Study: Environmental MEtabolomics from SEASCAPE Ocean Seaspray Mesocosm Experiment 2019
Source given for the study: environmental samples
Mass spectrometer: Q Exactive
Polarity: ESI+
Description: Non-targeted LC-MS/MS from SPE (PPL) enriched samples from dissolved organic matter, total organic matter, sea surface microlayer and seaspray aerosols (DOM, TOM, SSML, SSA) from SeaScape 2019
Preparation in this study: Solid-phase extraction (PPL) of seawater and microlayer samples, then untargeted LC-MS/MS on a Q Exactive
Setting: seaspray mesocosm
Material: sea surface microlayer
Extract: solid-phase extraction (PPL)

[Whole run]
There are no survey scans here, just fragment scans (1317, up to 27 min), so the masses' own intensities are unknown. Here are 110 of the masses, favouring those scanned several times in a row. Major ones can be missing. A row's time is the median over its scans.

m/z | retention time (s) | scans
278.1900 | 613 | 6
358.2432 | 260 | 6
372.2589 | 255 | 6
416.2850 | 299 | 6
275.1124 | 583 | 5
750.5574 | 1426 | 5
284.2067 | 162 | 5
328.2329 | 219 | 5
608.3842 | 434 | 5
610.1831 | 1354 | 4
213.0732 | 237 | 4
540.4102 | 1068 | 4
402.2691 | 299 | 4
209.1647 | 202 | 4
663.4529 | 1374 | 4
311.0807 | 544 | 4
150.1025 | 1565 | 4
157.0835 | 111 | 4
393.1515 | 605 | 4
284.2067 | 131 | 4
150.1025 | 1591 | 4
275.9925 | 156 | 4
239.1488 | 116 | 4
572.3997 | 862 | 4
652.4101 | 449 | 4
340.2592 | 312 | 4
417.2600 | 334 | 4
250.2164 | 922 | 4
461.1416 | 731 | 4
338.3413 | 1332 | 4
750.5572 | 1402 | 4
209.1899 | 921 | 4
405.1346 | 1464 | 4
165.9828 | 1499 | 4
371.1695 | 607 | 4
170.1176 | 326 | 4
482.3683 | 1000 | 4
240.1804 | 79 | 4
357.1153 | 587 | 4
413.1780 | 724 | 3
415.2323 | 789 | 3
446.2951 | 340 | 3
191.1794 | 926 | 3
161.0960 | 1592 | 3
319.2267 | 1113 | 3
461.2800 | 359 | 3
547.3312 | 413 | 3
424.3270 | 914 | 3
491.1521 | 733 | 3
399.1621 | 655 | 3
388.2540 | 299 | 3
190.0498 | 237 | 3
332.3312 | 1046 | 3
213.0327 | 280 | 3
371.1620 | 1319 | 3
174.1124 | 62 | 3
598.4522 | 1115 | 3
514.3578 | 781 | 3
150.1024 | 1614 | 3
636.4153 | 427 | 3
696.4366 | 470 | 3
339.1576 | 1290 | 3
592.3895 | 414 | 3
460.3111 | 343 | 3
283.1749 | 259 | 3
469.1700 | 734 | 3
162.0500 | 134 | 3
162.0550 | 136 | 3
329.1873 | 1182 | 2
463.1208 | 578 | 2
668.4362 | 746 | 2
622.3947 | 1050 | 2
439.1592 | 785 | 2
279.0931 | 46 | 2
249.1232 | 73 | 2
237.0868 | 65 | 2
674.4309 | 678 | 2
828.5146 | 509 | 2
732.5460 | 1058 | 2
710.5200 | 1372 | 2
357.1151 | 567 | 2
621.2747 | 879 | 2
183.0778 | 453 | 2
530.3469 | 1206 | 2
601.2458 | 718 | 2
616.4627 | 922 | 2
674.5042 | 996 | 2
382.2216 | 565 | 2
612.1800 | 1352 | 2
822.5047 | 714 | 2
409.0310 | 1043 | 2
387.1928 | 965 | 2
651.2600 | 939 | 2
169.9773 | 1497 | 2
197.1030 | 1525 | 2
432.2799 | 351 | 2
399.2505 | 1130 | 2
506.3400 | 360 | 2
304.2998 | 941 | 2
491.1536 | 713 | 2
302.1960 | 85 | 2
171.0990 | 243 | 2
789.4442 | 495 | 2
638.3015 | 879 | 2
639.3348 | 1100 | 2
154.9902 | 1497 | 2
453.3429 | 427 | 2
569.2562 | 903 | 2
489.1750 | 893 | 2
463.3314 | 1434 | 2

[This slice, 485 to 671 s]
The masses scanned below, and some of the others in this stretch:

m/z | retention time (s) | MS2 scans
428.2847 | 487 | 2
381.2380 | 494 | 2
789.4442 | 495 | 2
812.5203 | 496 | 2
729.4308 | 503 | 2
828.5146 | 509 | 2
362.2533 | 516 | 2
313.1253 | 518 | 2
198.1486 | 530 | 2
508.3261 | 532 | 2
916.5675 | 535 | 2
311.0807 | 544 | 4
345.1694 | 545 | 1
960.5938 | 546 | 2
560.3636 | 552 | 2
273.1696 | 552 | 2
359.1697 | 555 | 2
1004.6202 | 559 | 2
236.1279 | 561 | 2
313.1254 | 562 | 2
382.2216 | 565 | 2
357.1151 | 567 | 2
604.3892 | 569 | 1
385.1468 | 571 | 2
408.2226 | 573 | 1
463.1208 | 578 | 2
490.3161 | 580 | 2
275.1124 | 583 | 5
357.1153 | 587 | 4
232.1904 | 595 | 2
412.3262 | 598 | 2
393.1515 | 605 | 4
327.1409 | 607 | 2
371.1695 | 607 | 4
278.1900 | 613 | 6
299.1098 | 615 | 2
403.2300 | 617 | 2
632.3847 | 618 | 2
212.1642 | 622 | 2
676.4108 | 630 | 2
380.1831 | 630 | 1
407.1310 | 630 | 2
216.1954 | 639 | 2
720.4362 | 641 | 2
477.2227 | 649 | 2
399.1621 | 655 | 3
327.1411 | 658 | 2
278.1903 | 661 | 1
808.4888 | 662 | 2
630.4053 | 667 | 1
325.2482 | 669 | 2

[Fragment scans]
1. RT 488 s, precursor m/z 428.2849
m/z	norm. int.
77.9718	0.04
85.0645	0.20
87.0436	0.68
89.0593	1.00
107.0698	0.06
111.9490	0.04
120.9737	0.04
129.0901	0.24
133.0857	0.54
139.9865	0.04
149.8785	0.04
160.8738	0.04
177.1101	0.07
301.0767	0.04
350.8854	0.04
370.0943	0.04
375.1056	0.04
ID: [M+NH4]+ of C19H38O9; best candidate, uncertain: C=CCOCCOCCOCCOCCOCCOCCOCCOCCO. Likely class: Organooxygen compounds.
Ranked candidates for C19H38O9 [M+NH4]+:
  C=CCOCCOCCOCCOCCOCCOCCOCCOCCO, p=0.60
  C=C(C)OCCOCCOCCOCCOCCOCCOCCOCCO, p=0.05
  other, p=0.35
Peak assignments:
  85.0645 C5H9O+
  87.0436 C4H7O2+
  89.0593 C4H9O2+
  107.0698 C4H11O3+
  129.0901 C7H13O2+
  133.0857 C6H13O3+

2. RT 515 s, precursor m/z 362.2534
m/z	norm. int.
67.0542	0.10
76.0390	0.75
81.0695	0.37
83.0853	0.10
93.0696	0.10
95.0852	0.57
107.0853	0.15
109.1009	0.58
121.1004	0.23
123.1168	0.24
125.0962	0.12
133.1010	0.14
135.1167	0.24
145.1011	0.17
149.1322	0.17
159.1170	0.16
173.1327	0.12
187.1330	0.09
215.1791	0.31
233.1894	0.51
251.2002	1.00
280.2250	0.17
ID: Ion C18H36NO6+, likely [M+H]+ of C18H35NO6; structure open.
Ranked candidates for C18H35NO6 [M+H]+:
  O=C(O)CNC(=O)CCCCCCCC(O)C(O)CCCCCCO (in silico), p=0.16
  other, p=0.84
Peak assignments:
  67.0542 C5H7+
  76.0390 C2H6NO2+
  81.0695 C6H9+
  83.0853 C6H11+
  93.0696 C7H9+
  95.0852 C7H11+
  107.0853 C8H11+
  109.1009 C8H13+
  121.1004 C9H13+
  123.1168 C9H15+
  125.0962 C8H13O+
  133.1010 C10H13+
  135.1167 C10H15+
  145.1011 C11H13+
  149.1322 C11H17+
  159.1170 C12H15+
  173.1327 C13H17+
  187.1330 C10H19O3+
  215.1791 C16H23+
  233.1894 C16H25O+
  251.2002 C16H27O2+

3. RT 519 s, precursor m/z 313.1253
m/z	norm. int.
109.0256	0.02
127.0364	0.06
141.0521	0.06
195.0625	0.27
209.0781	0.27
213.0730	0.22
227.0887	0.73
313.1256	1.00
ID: Ion C13H22NaO7+, likely [M+Na]+ of C13H22O7; structure open.
Ranked candidates for C13H22O7 [M+Na]+:
  COC(=O)CC(C)OC(=O)CC(C)OC(=O)CC(C)O, p=0.13
  other, p=0.87
Peak assignments:
  127.0364 C4H8NaO3+
  141.0521 C5H10NaO3+
  195.0625 C8H12NaO4+
  209.0781 C9H14NaO4+
  213.0730 C8H14NaO5+
  227.0887 C9H16NaO5+ (loss of C4H6O2)
  313.1256 C13H22NaO7+ (precursor)

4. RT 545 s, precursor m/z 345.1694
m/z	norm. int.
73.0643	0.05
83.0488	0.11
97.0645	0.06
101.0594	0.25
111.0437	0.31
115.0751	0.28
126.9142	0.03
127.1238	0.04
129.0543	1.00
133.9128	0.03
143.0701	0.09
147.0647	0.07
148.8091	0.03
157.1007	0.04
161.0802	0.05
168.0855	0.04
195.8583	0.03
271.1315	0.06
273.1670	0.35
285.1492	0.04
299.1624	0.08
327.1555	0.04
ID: Composition C20H25O5+; not identified further.
Peak assignments:
  73.0643 C4H9O+
  83.0488 C5H7O+
  97.0645 C6H9O+
  101.0594 C5H9O2+
  111.0437 C6H7O2+
  115.0751 C6H11O2+
  129.0543 C6H9O3+
  143.0701 C7H11O3+
  147.0647 C6H11O4+
  161.0802 C7H13O4+
  271.1315 C17H19O3+ (loss of C3H6O2)

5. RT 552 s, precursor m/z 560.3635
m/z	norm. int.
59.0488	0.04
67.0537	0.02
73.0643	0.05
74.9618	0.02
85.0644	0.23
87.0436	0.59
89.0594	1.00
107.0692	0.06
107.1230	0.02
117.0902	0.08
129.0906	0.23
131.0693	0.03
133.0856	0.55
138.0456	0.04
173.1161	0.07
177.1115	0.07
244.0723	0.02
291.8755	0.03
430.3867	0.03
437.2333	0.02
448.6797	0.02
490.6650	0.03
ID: Ion C25H54NO12+, likely [M+NH4]+ of C25H50O12; structure open. Likely class: Organooxygen compounds.
Ranked candidates for C25H50O12 [M+NH4]+:
  C=CCOCCOCCOCCOCCOCCOCCOCCOCCOCCOCCOCCO, p=0.44
  CC(C)(C)OC(=O)CCOCCOCCOCCOCCOCCOCCOCCOCCOCCO, p=0.05
  C=C(C)OCCOCCOCCOCCOCCOCCOCCOCCOCCOCCOCCO (in silico), p=0.03
  other, p=0.48
Peak assignments:
  73.0643 C4H9O+
  85.0644 C5H9O+
  87.0436 C4H7O2+
  89.0594 C4H9O2+
  107.0692 C4H11O3+
  117.0902 C6H13O2+
  129.0906 C7H13O2+
  133.0856 C6H13O3+
  173.1161 C9H17O3+
  177.1115 C8H17O4+

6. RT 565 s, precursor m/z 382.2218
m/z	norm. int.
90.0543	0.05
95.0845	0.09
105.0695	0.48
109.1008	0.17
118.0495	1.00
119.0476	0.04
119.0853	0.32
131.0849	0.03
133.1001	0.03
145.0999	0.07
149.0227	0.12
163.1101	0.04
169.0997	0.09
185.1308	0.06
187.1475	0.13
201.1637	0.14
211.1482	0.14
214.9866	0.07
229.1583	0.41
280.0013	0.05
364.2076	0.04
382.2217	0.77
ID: Ion formula probably C20H32NO6+.
Peak assignments:
  90.0543 C3H8NO2+
  95.0845 C7H11+
  105.0695 C8H9+
  109.1008 C8H13+
  118.0495 C4H8NO3+
  119.0853 C9H11+
  145.0999 C11H13+
  149.0227 C8H5O3+
  187.1475 C14H19+
  201.1637 C15H21+
  229.1583 C16H21O+
  382.2217 C20H32NO6+ (precursor)

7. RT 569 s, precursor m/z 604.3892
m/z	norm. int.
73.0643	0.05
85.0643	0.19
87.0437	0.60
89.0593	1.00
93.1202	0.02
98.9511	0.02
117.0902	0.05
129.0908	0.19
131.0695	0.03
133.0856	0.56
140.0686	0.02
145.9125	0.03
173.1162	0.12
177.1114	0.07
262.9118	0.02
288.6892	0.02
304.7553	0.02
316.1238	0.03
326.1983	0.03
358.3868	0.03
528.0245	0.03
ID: [M+NH4]+ of C27H54O13; best candidate, uncertain: C=CCOCCOCCOCCOCCOCCOCCOCCOCCOCCOCCOCCOCCO.
Ranked candidates for C27H54O13 [M+NH4]+:
  C=CCOCCOCCOCCOCCOCCOCCOCCOCCOCCOCCOCCOCCO, p=0.56
  other, p=0.44
Peak assignments:
  73.0643 C4H9O+
  85.0643 C5H9O+
  87.0437 C4H7O2+
  89.0593 C4H9O2+
  117.0902 C6H13O2+
  129.0908 C7H13O2+
  133.0856 C6H13O3+
  173.1162 C9H17O3+
  177.1114 C8H17O4+

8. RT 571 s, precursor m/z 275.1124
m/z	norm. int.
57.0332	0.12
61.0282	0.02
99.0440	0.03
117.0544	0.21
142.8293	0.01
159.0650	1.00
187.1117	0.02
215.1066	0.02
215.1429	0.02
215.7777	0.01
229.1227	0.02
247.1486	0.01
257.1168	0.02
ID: Ion formula probably C12H19O7+.
Ranked candidates for C12H18O7 [M+H]+:
  2,3-diacetyloxypropyl 4-oxopentanoate, CC(=O)CCC(=O)OCC(COC(C)=O)OC(C)=O, p=0.09
  CC(=O)CCC(=O)OC(COC(C)=O)COC(C)=O (in silico), p=0.08
  other, p=0.83
Peak assignments:
  57.0332 C3H5O+
  117.0544 C5H9O3+
  159.0650 C7H11O4+

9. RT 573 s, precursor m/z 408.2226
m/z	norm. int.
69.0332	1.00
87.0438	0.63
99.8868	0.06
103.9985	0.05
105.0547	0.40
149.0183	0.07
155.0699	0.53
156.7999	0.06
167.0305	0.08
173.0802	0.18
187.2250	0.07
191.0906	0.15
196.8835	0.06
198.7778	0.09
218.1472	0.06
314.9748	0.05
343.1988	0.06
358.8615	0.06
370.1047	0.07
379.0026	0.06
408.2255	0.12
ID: Ion C18H34NO9+, likely [M+NH4]+ of C18H30O9; structure open.
Ranked candidates for C18H30O9 [M+NH4]+:
  CCOC(=O)CC(C)OC(=O)CC(C)OC(=O)CC(C)OC(=O)CC(C)O (in silico), p=0.21
  other, p=0.79
Peak assignments:
  69.0332 C4H5O+
  87.0438 C4H7O2+
  105.0547 C4H9O3+
  155.0699 C8H11O3+
  173.0802 C8H13O4+
  191.0906 C8H15O5+
  408.2255 C18H34NO9+ (precursor)

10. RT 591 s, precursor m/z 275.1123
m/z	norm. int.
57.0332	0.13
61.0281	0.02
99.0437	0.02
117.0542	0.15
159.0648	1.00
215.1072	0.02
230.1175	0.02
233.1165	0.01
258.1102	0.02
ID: Ion formula probably C12H19O7+. Possibly formed in the source.
Peak assignments:
  57.0332 C3H5O+
  117.0542 C5H9O3+
  159.0648 C7H11O4+

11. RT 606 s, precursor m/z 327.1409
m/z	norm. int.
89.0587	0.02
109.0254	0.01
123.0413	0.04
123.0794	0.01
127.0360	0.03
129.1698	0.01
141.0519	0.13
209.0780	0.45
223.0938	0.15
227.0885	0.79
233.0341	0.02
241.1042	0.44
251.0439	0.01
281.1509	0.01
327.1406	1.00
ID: Ion C14H24NaO7+, likely [M+Na]+ of C14H24O7; structure open.
Peak assignments:
  123.0413 C5H8NaO2+
  127.0360 C4H8NaO3+
  141.0519 C5H10NaO3+
  209.0780 C9H14NaO4+
  223.0938 C10H16NaO4+
  227.0885 C9H16NaO5+
  241.1042 C10H18NaO5+ (loss of C4H6O2)
  327.1406 C14H24NaO7+ (precursor)

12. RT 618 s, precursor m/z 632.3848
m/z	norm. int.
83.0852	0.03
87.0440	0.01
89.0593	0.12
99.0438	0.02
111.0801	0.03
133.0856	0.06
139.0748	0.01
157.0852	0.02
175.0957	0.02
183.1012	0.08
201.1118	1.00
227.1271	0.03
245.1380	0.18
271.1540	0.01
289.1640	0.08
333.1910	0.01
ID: Ion C28H58NO14+, likely [M+NH4]+ of C28H54O14; structure open.
Ranked candidates for C28H54O14 [M+NH4]+:
  O=C(CCCCCCC(=O)OCCOCCOCCOCCOCCO)OCCOCCOCCOCCOCCO (in silico), p=0.13
  O=C(O)CCCCCCC(=O)OCCOCCOCCOCCOCCOCCOCCOCCOCCOCCO (in silico), p=0.06
  other, p=0.81
Peak assignments:
  89.0593 C4H9O2+
  133.0856 C6H13O3+
  183.1012 C10H15O3+
  201.1118 C10H17O4+
  245.1380 C12H21O5+
  289.1640 C14H25O6+

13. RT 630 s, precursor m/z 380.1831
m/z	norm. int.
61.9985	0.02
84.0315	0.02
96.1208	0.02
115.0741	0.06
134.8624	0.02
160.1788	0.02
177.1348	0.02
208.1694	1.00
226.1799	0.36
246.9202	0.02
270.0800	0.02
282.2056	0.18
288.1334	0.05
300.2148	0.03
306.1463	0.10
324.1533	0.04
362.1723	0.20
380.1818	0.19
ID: Tentative formulas, best first: C16H31NO7P+ 0.62; C21H27NNaO4+ 0.18. If right, neutral C16H30NO7P, [M+H]+. Under C16H31NO7P+: peaks explained: 362.1723 C16H29NO6P+, 306.1463 C13H25NO5P+, 282.2056 C16H28NO3+, 226.1799 C13H24NO2+, 208.1694 C13H22NO+. Losses from the precursor: H2O to 362.1723, H3PO4 to 282.2056.

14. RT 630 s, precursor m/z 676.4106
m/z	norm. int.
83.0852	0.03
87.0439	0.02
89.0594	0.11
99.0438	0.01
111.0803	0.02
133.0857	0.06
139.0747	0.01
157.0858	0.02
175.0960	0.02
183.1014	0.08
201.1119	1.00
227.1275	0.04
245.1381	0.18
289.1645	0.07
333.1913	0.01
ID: Ion C30H62NO15+, likely [M+NH4]+ of C30H58O15; structure open.
Ranked candidates for C30H58O15 [M+NH4]+:
  O=C(O)CCCCCCC(=O)OCCOCCOCCOCCOCCOCCOCCOCCOCCOCCOCCO (in silico), p=0.07
  O=C(CCCCCCC(=O)OCCOCCOCCOCCOCCOCCO)OCCOCCOCCOCCOCCO (in silico), p=0.04
  other, p=0.89
Peak assignments:
  89.0594 C4H9O2+
  133.0857 C6H13O3+
  183.1014 C10H15O3+
  201.1119 C10H17O4+
  227.1275 C12H19O4+
  245.1381 C12H21O5+
  289.1645 C14H25O6+

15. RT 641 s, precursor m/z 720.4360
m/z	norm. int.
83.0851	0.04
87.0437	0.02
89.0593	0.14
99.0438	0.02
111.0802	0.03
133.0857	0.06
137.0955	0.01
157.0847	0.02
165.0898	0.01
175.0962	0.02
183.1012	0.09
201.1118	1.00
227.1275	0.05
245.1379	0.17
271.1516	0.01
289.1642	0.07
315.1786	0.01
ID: Ion C32H66NO16+, likely [M+NH4]+ of C32H62O16; structure open.
Ranked candidates for C32H62O16 [M+NH4]+:
  O=C(CCCCCCC(=O)OCCOCCOCCOCCOCCOCCO)OCCOCCOCCOCCOCCOCCO (in silico), p=0.08
  O=C(O)CCCCCCC(=O)OCCOCCOCCOCCOCCOCCOCCOCCOCCOCCOCCOCCO (in silico), p=0.08
  other, p=0.84
Peak assignments:
  89.0593 C4H9O2+
  133.0857 C6H13O3+
  183.1012 C10H15O3+
  201.1118 C10H17O4+
  227.1275 C12H19O4+
  245.1379 C12H21O5+
  289.1642 C14H25O6+

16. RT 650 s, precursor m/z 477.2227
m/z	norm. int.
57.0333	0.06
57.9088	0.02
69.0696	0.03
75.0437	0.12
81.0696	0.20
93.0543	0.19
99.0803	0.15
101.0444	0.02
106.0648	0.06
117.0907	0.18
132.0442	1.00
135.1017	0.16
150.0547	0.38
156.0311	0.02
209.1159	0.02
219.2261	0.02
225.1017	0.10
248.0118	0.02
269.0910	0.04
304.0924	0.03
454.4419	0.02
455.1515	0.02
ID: Ion C24H33N2O8+, likely [M+H]+ of C24H32N2O8; structure open.
Peak assignments:
  57.0333 C3H5O+
  75.0437 C3H7O2+
  81.0696 C6H9+
  93.0543 C3H9O3+
  99.0803 C6H11O+
  106.0648 C7H8N+
  117.0907 C6H13O2+
  132.0442 C8H6NO+
  135.1017 C6H15O3+
  150.0547 C8H8NO2+
  225.1017 C14H13N2O+
  269.0910 C15H13N2O3+

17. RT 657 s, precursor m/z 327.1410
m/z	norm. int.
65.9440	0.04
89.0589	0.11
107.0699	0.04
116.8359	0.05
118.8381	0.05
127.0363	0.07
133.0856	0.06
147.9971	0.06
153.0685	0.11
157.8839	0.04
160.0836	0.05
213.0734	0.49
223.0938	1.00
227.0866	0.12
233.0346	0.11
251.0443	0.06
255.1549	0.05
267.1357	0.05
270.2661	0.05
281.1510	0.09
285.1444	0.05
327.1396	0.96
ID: Ion C14H24NaO7+, likely [M+Na]+ of C14H24O7; structure open.
Ranked candidates for C14H24O7 [M+Na]+:
  CCOC(=O)CC(C)OC(=O)CC(C)OC(=O)CC(C)O, p=0.23
  6-[4-(4-hydroxybutanoyloxy)butanoyloxy]hexanoic acid, O=C(O)CCCCCOC(=O)CCCOC(=O)CCCO, p=0.03
  other, p=0.74
Peak assignments:
  89.0589 C4H9O2+
  107.0699 C4H11O3+
  127.0363 C4H8NaO3+
  133.0856 C6H13O3+
  213.0734 C8H14NaO5+
  223.0938 C10H16NaO4+
  327.1396 C14H24NaO7+ (precursor)

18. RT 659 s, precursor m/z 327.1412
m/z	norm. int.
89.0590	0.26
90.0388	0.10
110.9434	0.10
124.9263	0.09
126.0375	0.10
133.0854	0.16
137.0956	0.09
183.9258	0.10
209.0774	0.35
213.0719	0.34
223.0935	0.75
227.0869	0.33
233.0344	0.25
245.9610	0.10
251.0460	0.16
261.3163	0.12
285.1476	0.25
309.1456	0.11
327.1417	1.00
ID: Composition C14H24NaO7+; not identified further. This scan alone may not settle the call.

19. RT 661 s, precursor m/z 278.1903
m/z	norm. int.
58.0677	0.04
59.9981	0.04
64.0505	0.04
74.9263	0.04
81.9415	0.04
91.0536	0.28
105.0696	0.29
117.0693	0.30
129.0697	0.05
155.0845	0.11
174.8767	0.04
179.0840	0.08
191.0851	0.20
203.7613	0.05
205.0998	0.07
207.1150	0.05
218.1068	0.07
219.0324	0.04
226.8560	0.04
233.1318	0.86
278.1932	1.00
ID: Tentative formulas, best first: C20H24N+ 0.89. If right, neutral C20H23N, [M+H]+. Under C20H24N+: assigned ions: 233.1318 C18H17+, 205.0998 C16H13+, 191.0851 C15H11+, 155.0845 C12H11+, 129.0697 C10H9+, 117.0693 C9H9+, 105.0696 C8H9+, 91.0536 C7H7+. Losses from the precursor: C2H7N to 233.1318.

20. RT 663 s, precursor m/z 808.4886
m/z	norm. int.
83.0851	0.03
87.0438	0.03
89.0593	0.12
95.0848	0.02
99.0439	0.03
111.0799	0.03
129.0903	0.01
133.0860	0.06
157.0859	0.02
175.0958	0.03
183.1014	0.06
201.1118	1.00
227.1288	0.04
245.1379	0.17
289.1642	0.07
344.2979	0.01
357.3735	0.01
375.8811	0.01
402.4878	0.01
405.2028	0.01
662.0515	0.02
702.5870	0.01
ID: Ion C36H74NO18+, likely [M+NH4]+ of C36H70O18; structure open.
Ranked candidates for C36H70O18 [M+NH4]+:
  O=C(O)CCCCCCC(=O)OCCOCCOCCOCCOCCOCCOCCOCCOCCOCCOCCOCCOCCOCCO (in silico), p=0.15
  O=C(CCCCCCC(=O)OCCOCCOCCOCCOCCOCCOCCO)OCCOCCOCCOCCOCCOCCOCCO (in silico), p=0.05
  other, p=0.80
Peak assignments:
  89.0593 C4H9O2+
  133.0860 C6H13O3+
  183.1014 C10H15O3+
  201.1118 C10H17O4+
  245.1379 C12H21O5+
  289.1642 C14H25O6+

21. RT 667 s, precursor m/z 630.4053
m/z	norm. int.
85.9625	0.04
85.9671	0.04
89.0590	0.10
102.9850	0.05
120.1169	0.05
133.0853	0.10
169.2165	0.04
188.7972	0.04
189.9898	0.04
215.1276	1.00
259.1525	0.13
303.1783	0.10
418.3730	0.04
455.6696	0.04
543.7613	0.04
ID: Ion C29H60NO13+, likely [M+NH4]+ of C29H56O13; structure open.
Peak assignments:
  89.0590 C4H9O2+
  133.0853 C6H13O3+
  215.1276 C11H19O4+
  259.1525 C13H23O5+

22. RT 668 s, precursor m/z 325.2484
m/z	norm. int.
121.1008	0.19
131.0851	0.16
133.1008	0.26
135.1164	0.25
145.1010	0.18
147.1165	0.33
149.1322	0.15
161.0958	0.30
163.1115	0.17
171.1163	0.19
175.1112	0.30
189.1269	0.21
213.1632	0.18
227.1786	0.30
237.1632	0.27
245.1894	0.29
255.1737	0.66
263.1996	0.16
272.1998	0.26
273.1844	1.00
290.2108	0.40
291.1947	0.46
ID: Ion formula probably C18H33N2O3+. The call may need more than this one scan.
Peak assignments:
  121.1008 C9H13+
  131.0851 C10H11+
  133.1008 C10H13+
  135.1164 C10H15+
  145.1010 C11H13+
  147.1165 C11H15+
  149.1322 C11H17+
  161.0958 C11H13O+
  163.1115 C11H15O+
  171.1163 C13H15+
  175.1112 C12H15O+
  213.1632 C16H21+
  227.1786 C17H23+
  245.1894 C17H25O+
  263.1996 C17H27O2+ (loss of CH6N2O)
  272.1998 C18H26NO+ (loss of 2 H2O + NH3)
  290.2108 C18H28NO2+ (loss of H2O + NH3)

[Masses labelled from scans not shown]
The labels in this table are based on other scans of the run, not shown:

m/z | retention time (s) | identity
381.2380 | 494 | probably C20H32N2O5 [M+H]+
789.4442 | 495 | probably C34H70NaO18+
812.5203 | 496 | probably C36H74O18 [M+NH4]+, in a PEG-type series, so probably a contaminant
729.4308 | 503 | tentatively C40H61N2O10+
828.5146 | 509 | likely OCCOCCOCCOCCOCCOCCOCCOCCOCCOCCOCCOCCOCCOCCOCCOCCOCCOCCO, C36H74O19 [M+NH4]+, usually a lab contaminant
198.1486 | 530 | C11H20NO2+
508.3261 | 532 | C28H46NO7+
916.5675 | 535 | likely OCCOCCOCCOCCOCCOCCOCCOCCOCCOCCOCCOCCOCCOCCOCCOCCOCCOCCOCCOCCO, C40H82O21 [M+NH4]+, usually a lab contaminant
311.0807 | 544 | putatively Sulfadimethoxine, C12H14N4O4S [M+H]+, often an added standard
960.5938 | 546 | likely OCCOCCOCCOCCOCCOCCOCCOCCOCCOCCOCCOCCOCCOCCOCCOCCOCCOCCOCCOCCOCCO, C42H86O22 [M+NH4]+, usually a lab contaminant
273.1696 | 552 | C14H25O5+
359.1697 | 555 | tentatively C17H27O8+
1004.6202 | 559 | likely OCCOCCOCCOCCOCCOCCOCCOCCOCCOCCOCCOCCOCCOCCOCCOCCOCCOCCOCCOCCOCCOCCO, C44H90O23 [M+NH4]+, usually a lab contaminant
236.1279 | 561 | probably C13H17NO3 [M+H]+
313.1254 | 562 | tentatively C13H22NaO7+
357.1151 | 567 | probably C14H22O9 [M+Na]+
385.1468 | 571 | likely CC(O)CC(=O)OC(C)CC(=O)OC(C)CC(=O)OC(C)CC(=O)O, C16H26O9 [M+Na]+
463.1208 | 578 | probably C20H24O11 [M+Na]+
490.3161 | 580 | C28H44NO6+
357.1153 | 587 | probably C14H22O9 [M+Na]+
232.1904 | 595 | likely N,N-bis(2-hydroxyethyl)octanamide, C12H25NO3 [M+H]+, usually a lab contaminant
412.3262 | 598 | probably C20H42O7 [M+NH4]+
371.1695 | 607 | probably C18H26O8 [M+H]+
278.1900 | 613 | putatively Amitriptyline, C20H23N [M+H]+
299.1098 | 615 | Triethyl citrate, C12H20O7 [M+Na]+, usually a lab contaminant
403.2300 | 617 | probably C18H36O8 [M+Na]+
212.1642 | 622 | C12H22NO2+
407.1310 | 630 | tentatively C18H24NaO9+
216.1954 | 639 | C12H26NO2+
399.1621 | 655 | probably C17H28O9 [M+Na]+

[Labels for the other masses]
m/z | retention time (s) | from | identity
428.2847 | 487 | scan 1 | tentatively C=CCOCCOCCOCCOCCOCCOCCOCCOCCO, C19H38O9 [M+NH4]+, usually a lab contaminant
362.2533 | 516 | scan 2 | probably C18H35NO6 [M+H]+
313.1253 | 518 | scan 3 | probably C13H22O7 [M+Na]+
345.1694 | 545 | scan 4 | C20H25O5+
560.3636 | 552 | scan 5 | probably C25H50O12 [M+NH4]+
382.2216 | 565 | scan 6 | tentatively C20H32NO6+
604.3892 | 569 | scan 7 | tentatively C=CCOCCOCCOCCOCCOCCOCCOCCOCCOCCOCCOCCOCCO, C27H54O13 [M+NH4]+, usually a lab contaminant
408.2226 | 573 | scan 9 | probably C18H30O9 [M+NH4]+
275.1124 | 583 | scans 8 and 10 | tentatively C12H19O7+
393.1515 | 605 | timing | probably [M+Na]+ of the molecule that gives 371.1695 (C18H26O8)
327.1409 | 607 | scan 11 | probably C14H24O7 [M+Na]+
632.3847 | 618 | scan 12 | probably C28H54O14 [M+NH4]+
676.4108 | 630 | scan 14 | probably C30H58O15 [M+NH4]+
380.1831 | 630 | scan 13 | unassigned
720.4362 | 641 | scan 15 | probably C32H62O16 [M+NH4]+
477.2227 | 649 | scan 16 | probably C24H32N2O8 [M+H]+
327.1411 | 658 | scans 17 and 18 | probably C14H24O7 [M+Na]+
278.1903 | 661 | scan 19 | unassigned
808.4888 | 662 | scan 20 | probably C36H70O18 [M+NH4]+
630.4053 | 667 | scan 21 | probably C29H56O13 [M+NH4]+
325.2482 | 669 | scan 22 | tentatively C18H33N2O3+

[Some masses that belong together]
- At 607 s, 2 masses probably come from one molecule, C18H26O8: 371.1695 [M+H]+ and 393.1515 [M+Na]+.